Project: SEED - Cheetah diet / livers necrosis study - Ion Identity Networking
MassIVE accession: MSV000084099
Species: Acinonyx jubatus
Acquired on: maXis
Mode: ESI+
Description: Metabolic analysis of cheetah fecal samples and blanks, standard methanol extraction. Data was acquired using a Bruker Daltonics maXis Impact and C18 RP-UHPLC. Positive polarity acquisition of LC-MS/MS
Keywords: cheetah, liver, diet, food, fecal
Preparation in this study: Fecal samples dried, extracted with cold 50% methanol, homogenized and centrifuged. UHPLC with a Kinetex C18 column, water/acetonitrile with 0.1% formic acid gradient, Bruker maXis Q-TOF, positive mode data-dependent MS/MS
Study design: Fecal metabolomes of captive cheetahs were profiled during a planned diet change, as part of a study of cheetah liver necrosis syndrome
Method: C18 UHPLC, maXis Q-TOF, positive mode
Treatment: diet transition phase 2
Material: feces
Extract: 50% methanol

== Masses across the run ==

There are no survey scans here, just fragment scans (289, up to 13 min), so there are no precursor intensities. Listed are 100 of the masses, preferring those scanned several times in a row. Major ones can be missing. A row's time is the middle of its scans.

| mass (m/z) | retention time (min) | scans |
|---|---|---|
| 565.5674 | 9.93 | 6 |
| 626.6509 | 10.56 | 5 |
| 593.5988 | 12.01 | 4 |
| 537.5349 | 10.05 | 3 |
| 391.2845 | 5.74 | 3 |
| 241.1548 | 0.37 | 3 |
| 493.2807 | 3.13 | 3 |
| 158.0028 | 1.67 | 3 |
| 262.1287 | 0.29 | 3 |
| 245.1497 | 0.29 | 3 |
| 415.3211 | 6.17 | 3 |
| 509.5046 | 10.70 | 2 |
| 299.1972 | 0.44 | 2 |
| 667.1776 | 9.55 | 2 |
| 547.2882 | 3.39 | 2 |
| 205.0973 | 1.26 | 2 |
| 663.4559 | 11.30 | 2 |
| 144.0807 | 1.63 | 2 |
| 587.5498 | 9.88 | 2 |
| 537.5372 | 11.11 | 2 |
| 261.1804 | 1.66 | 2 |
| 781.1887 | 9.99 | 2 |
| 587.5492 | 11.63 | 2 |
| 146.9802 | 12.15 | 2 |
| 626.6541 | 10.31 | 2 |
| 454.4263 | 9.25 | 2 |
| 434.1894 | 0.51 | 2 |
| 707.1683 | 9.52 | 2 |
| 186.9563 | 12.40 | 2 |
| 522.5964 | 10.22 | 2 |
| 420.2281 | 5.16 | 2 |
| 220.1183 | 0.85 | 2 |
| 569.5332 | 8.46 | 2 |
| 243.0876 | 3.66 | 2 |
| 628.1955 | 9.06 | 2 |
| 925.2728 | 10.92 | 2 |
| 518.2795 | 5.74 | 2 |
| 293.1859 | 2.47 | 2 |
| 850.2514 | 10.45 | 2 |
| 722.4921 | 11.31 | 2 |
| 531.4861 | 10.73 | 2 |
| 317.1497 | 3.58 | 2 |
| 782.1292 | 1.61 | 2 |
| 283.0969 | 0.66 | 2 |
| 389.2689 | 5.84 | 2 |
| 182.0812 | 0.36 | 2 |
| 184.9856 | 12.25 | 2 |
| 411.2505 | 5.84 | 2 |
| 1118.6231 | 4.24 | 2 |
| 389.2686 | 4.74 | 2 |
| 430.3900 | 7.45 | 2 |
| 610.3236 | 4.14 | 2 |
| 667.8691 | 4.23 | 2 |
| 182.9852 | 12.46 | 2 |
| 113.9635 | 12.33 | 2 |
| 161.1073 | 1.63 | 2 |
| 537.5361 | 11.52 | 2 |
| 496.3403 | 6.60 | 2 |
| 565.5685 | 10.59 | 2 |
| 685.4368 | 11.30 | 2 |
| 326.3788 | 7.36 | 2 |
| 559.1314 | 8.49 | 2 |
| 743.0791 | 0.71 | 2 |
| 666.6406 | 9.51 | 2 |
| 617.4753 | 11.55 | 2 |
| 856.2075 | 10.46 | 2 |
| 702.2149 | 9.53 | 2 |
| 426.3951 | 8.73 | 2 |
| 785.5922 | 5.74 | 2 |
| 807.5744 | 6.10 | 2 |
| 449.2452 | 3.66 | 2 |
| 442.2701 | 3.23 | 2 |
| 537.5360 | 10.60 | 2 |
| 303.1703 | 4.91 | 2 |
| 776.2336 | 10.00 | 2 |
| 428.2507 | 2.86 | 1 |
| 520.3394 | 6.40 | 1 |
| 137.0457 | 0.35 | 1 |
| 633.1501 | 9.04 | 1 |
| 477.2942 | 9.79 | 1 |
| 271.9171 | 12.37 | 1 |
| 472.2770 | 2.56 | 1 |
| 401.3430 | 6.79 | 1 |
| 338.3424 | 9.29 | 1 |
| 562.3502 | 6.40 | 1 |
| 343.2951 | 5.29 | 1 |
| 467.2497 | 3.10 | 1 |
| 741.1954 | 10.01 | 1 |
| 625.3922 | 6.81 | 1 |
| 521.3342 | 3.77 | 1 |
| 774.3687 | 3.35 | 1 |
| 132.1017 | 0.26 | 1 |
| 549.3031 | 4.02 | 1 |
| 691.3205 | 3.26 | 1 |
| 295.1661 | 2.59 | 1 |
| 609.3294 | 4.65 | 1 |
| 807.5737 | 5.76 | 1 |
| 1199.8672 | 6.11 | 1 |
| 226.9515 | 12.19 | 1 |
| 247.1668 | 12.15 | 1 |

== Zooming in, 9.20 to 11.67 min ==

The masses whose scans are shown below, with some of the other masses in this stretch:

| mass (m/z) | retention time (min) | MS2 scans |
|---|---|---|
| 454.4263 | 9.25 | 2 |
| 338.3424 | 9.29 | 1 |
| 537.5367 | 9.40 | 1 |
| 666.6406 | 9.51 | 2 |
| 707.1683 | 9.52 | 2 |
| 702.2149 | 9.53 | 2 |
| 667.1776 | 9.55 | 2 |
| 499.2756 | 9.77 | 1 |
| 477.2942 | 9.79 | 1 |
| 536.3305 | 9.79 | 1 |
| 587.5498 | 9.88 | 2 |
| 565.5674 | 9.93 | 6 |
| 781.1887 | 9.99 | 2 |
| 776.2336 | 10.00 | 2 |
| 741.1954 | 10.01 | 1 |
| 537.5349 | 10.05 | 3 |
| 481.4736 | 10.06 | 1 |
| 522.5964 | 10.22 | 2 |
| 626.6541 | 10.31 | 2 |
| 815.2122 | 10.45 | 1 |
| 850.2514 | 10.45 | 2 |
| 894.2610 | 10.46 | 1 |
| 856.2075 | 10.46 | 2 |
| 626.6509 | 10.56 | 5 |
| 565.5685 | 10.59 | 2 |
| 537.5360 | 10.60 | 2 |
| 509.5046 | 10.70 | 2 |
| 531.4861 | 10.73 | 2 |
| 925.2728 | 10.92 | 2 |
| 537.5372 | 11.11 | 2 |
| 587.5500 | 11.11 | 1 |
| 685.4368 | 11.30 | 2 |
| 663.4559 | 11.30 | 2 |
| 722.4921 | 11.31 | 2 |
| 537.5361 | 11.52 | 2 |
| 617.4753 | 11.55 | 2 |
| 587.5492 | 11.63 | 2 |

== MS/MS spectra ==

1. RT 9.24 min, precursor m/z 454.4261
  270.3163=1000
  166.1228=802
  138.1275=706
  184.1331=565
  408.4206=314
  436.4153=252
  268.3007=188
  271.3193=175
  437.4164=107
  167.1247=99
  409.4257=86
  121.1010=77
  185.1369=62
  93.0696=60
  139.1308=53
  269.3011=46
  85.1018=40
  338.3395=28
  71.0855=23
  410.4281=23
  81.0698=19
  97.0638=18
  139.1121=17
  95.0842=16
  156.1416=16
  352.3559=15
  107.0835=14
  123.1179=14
[M+H]+ of C28H55NO3; a weak lead is 10-(octadecylamino)-10-oxodecanoic acid, CCCCCCCCCCCCCCCCCCNC(=O)CCCCCCCCC(=O)O or something close to it. Class: Fatty Acyls.
Peak formulas, by exact mass: 85.1018 C6H13+; 93.0696 C7H9+; 121.1010 C9H13+; 138.1275 C9H16N+; 166.1228 C10H16NO+; 184.1331 C10H18NO2+; 268.3007 C18H38N+ (C10H18O3 lost); 270.3163 C18H40N+ (C10H16O3 lost); 408.4206 C27H54NO+ (CH2O2 lost); 436.4153 C28H54NO2+ (H2O lost)

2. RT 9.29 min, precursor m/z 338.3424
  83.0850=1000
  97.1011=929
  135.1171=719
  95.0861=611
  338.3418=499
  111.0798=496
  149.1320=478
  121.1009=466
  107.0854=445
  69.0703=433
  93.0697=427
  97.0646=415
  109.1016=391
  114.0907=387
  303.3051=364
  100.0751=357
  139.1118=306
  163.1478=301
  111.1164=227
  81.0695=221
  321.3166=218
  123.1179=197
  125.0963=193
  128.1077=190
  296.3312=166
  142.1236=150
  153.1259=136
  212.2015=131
Ion C22H44NO+, likely [M+H]+ of C22H43NO; structure open. Class: Fatty Acyls.
Peak formulas, by exact mass: 69.0703 C5H9+; 81.0695 C6H9+; 83.0850 C6H11+; 93.0697 C7H9+; 95.0861 C7H11+; 97.0646 C6H9O+; 97.1011 C7H13+; 100.0751 C5H10NO+; 107.0854 C8H11+; 109.1016 C8H13+; 111.0798 C7H11O+; 111.1164 C8H15+; 114.0907 C6H12NO+; 121.1009 C9H13+; 125.0963 C8H13O+; 128.1077 C7H14NO+; 135.1171 C10H15+; 139.1118 C9H15O+ (C13H29N lost); 142.1236 C8H16NO+ (C14H28 lost); 149.1320 C11H17+; 163.1478 C12H19+; 212.2015 C13H26NO+ (C9H18 lost); 296.3312 C20H42N+ (C2H2O lost); 303.3051 C22H39+ (H2O + NH3 lost); 321.3166 C22H41O+ (NH3 lost); 338.3418 C22H44NO+ (precursor)

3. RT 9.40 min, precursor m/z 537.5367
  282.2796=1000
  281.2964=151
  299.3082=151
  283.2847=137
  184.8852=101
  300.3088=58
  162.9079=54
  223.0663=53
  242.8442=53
[M+H]+ of C34H68N2O2; a weak lead is N-[2-(hexadecanoylamino)ethyl]hexadecanamide, CCCCCCCCCCCCCCCC(=O)NCCNC(=O)CCCCCCCCCCCCCCC or something close to it. This scan alone may not settle the call.
Peak formulas, by exact mass: 281.2964 C18H37N2+; 282.2796 C18H36NO+

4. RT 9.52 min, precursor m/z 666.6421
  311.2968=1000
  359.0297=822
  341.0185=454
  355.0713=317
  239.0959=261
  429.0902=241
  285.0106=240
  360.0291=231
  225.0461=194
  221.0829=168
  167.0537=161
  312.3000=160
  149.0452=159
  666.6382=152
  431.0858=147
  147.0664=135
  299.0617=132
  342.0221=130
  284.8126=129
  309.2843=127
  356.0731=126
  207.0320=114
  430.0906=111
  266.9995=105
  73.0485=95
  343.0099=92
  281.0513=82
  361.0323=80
Reads as siloxane background ion.

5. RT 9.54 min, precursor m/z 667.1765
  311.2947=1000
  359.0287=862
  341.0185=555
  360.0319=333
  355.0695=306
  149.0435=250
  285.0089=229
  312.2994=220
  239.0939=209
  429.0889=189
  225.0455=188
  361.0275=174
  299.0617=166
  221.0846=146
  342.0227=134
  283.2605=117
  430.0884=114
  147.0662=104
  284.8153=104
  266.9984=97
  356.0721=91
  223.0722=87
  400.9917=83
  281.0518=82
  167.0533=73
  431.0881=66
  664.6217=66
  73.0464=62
Reads as siloxane background ion.

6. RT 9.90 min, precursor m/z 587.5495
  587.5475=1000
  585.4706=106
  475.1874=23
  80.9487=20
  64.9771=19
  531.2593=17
The ion is C36H72N2NaO2+. Another ion of the same compound would help confirm this.

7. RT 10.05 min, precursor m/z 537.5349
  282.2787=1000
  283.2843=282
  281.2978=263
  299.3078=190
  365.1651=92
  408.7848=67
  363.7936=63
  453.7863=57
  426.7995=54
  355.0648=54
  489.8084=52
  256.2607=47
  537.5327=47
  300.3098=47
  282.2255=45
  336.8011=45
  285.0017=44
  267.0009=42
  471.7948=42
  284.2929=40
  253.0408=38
[M+H]+ of C34H68N2O2; a weak lead is N-[2-(hexadecanoylamino)ethyl]hexadecanamide, CCCCCCCCCCCCCCCC(=O)NCCNC(=O)CCCCCCCCCCCCCCC or something close to it. Class: Fatty Acyls.
Peak formulas, by exact mass: 282.2787 C18H36NO+; 537.5327 C34H69N2O2+ (precursor)

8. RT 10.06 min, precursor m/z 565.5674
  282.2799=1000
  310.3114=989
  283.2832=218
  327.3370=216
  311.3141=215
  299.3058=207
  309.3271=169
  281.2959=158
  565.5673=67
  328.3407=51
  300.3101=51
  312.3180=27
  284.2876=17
[M+H]+ of C36H72N2O2; probably N-[2-(hexadecanoylamino)ethyl]octadecanamide, CCCCCCCCCCCCCCCCCC(=O)NCCNC(=O)CCCCCCCCCCCCCCC or a near isomer.
Peak formulas, by exact mass: 281.2959 C18H37N2+; 282.2799 C18H36NO+; 299.3058 C18H39N2O+; 309.3271 C20H41N2+; 310.3114 C20H40NO+; 327.3370 C20H43N2O+; 565.5673 C36H73N2O2+ (precursor)

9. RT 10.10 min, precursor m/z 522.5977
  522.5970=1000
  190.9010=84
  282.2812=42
Best ion formula, uncertain: C36H76N+. This scan alone may not settle the call.

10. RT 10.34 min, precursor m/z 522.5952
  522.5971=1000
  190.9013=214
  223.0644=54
Reads as inorganic or metal-containing ion.

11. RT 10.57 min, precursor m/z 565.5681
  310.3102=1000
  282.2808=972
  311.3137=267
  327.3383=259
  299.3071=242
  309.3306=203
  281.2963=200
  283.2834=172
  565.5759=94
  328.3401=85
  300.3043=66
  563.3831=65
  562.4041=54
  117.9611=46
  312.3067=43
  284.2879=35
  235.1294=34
Best ion formula, uncertain: C36H73N2O2+. This spectrum alone may not be enough to confirm it.
Peak formulas, by exact mass: 281.2963 C18H37N2+; 299.3071 C18H39N2O+; 310.3102 C20H40NO+; 327.3383 C20H43N2O+
Possible structures for C36H72N2O2 [M+H]+ (probability): 0.11 N-[2-(hexadecanoylamino)ethyl]octadecanamide, CCCCCCCCCCCCCCCCCC(=O)NCCNC(=O)CCCCCCCCCCCCCCC; 0.05 CCCCCCCCCCCCCCCC(=O)NCCN(CC)C(=O)CCCCCCCCCCCCCCC (in silico); 0.84 something else

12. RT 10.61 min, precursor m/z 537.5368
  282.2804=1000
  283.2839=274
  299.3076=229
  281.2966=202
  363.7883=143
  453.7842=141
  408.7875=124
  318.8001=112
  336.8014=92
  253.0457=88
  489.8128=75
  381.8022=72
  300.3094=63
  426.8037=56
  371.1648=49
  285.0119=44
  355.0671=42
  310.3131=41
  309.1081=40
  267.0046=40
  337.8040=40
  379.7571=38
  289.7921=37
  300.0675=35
[M+H]+ of C34H68N2O2; a weak lead is N-[2-(hexadecanoylamino)ethyl]hexadecanamide, CCCCCCCCCCCCCCCC(=O)NCCNC(=O)CCCCCCCCCCCCCCC or something close to it. Class: Fatty Acyls. This scan alone may not settle the call.
Peak formulas, by exact mass: 281.2966 C18H37N2+; 282.2804 C18H36NO+

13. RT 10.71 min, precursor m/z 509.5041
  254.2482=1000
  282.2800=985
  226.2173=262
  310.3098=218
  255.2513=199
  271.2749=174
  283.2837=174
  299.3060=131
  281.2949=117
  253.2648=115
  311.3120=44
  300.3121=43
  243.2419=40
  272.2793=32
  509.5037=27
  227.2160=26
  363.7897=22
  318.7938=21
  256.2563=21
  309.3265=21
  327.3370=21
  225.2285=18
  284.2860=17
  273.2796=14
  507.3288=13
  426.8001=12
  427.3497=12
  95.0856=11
[M+H]+ of C32H64N2O2; a weak lead is N-[2-(tetradecanoylamino)ethyl]hexadecanamide, CCCCCCCCCCCCCCCC(=O)NCCNC(=O)CCCCCCCCCCCCC or something close to it. Class: Fatty Acyls.
Peak formulas, by exact mass: 226.2173 C14H28NO+; 243.2419 C14H31N2O+; 253.2648 C16H33N2+; 254.2482 C16H32NO+; 271.2749 C16H35N2O+; 281.2949 C18H37N2+; 282.2800 C18H36NO+; 299.3060 C18H39N2O+; 310.3098 C20H40NO+ (C12H25NO lost); 509.5037 C32H65N2O2+ (precursor)

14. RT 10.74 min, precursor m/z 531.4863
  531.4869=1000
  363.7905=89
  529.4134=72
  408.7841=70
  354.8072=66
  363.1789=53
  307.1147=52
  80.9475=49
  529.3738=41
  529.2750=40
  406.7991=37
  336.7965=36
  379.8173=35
Comes out with scan 13, and the two masses fit one molecule, C32H64N2O2, as [M+H]+ there and [M+Na]+ here. The ion is then C32H64N2NaO2+.

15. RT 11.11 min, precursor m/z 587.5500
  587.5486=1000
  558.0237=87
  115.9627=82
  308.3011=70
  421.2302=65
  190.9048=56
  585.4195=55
Reads as inorganic or metal-containing ion. This scan alone may not settle the call.

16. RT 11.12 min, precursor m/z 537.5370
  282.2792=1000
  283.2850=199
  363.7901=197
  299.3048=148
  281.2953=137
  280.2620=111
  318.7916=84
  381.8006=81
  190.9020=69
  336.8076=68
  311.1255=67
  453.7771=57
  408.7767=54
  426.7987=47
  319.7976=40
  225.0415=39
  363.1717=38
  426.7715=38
[M+H]+ of C34H68N2O2; a weak lead is N-[2-(hexadecanoylamino)ethyl]hexadecanamide, CCCCCCCCCCCCCCCC(=O)NCCNC(=O)CCCCCCCCCCCCCCC or something close to it.
Peak formulas, by exact mass: 280.2620 C18H34NO+; 281.2953 C18H37N2+; 282.2792 C18H36NO+; 299.3048 C18H39N2O+

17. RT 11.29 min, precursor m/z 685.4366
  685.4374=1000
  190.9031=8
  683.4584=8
The ion is C42H63NaO4P+. Another ion of the same compound would help confirm this.

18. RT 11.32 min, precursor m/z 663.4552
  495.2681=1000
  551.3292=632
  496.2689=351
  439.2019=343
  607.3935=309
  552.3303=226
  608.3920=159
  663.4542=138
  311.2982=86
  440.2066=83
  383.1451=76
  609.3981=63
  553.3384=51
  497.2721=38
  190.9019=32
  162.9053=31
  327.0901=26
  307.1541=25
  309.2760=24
Level 2: Tris(2,4-di-tert-butylphenyl)phosphate | C42H63O4P | [M+H]+ | CC(C)(C)c1ccc(OP(=O)(Oc2ccc(C(C)(C)C)cc2C(C)(C)C)Oc2ccc(C(C)(C)C)cc2C(C)(C)C)c(C(C)(C)C)c1.
Peak formulas, by exact mass: 439.2019 C26H32O4P+; 495.2681 C30H40O4P+ (C12H24 lost); 551.3292 C34H48O4P+ (C8H16 lost); 607.3935 C38H56O4P+ (C4H8 lost); 663.4542 C42H64O4P+ (precursor)

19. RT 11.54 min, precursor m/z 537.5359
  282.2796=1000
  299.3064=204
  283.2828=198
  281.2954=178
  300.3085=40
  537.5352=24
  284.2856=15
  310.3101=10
[M+H]+ of C34H68N2O2; a weak lead is N-[2-(hexadecanoylamino)ethyl]hexadecanamide, CCCCCCCCCCCCCCCC(=O)NCCNC(=O)CCCCCCCCCCCCCCC or something close to it. Class: Fatty Acyls.
Peak formulas, by exact mass: 281.2954 C18H37N2+; 282.2796 C18H36NO+; 299.3064 C18H39N2O+; 537.5352 C34H69N2O2+ (precursor)

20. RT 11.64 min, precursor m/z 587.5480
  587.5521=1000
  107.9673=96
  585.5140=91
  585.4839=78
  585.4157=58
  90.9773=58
Reads as inorganic or metal-containing ion.

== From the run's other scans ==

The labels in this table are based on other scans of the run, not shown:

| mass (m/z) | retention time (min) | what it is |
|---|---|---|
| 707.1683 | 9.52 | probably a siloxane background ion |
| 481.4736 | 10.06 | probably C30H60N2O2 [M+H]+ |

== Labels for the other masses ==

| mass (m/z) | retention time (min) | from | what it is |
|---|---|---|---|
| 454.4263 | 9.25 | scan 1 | tentatively 10-(octadecylamino)-10-oxodecanoic acid or an isomer, C28H55NO3 [M+H]+, usually a lab contaminant |
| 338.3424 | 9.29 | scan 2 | probably C22H43NO [M+H]+ |
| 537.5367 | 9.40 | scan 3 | tentatively N-[2-(hexadecanoylamino)ethyl]hexadecanamide or an isomer, C34H68N2O2 [M+H]+, usually a lab contaminant |
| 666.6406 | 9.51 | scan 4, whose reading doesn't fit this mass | unassigned |
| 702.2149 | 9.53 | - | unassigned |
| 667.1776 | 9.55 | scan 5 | probably a siloxane background ion |
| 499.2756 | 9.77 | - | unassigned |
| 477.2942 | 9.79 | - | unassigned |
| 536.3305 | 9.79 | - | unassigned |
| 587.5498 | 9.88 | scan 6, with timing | probably [M+Na]+ of the molecule that gives 565.5674 (likely N-[2-(hexadecanoylamino)ethyl]octadecanamide or an isomer), usually a lab contaminant |
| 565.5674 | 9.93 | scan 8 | likely N-[2-(hexadecanoylamino)ethyl]octadecanamide or an isomer, C36H72N2O2 [M+H]+, usually a lab contaminant |
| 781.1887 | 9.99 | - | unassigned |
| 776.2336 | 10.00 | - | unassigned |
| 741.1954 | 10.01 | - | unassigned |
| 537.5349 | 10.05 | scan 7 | tentatively N-[2-(hexadecanoylamino)ethyl]hexadecanamide or an isomer, C34H68N2O2 [M+H]+, usually a lab contaminant |
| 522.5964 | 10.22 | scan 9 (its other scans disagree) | tentatively C36H76N+ |
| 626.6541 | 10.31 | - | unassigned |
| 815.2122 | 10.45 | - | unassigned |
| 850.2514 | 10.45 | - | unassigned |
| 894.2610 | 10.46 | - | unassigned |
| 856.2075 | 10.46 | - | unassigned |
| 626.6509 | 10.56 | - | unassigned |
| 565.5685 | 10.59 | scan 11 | tentatively C36H73N2O2+ |
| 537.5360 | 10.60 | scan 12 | tentatively N-[2-(hexadecanoylamino)ethyl]hexadecanamide or an isomer, C34H68N2O2 [M+H]+, usually a lab contaminant |
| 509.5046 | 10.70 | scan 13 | tentatively N-[2-(tetradecanoylamino)ethyl]hexadecanamide or an isomer, C32H64N2O2 [M+H]+, usually a lab contaminant |
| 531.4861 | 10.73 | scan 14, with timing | probably [M+Na]+ of the molecule that gives 509.5046 (C32H64N2O2), usually a lab contaminant |
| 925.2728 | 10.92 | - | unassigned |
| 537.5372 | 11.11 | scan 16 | tentatively N-[2-(hexadecanoylamino)ethyl]hexadecanamide or an isomer, C34H68N2O2 [M+H]+, usually a lab contaminant |
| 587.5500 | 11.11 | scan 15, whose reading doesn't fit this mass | unassigned |
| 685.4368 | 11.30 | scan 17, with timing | probably [M+Na]+ of the molecule that gives 663.4559 (putatively Tris(2,4-di-tert-butylphenyl)phosphate), usually a lab contaminant |
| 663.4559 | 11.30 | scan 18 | putatively Tris(2,4-di-tert-butylphenyl)phosphate, C42H63O4P [M+H]+, usually a lab contaminant |
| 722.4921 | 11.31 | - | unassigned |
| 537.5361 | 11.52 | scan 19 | tentatively N-[2-(hexadecanoylamino)ethyl]hexadecanamide or an isomer, C34H68N2O2 [M+H]+, usually a lab contaminant |
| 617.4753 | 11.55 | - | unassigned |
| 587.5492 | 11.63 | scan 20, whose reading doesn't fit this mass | unassigned |

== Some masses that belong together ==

- At 9.93 min, 2 masses probably come from one molecule, likely N-[2-(hexadecanoylamino)ethyl]octadecanamide or an isomer (C36H72N2O2), usually a lab contaminant: 565.5674 [M+H]+ and 587.5498 [M+Na]+.
- At 10.70 min, 2 masses probably come from one molecule, tentatively N-[2-(tetradecanoylamino)ethyl]hexadecanamide or an isomer (C32H64N2O2), usually a lab contaminant: 509.5046 [M+H]+ and 531.4861 [M+Na]+.
- At 11.30 min, 2 masses probably come from one molecule, putatively Tris(2,4-di-tert-butylphenyl)phosphate (C42H63O4P), usually a lab contaminant: 663.4559 [M+H]+ and 685.4368 [M+Na]+.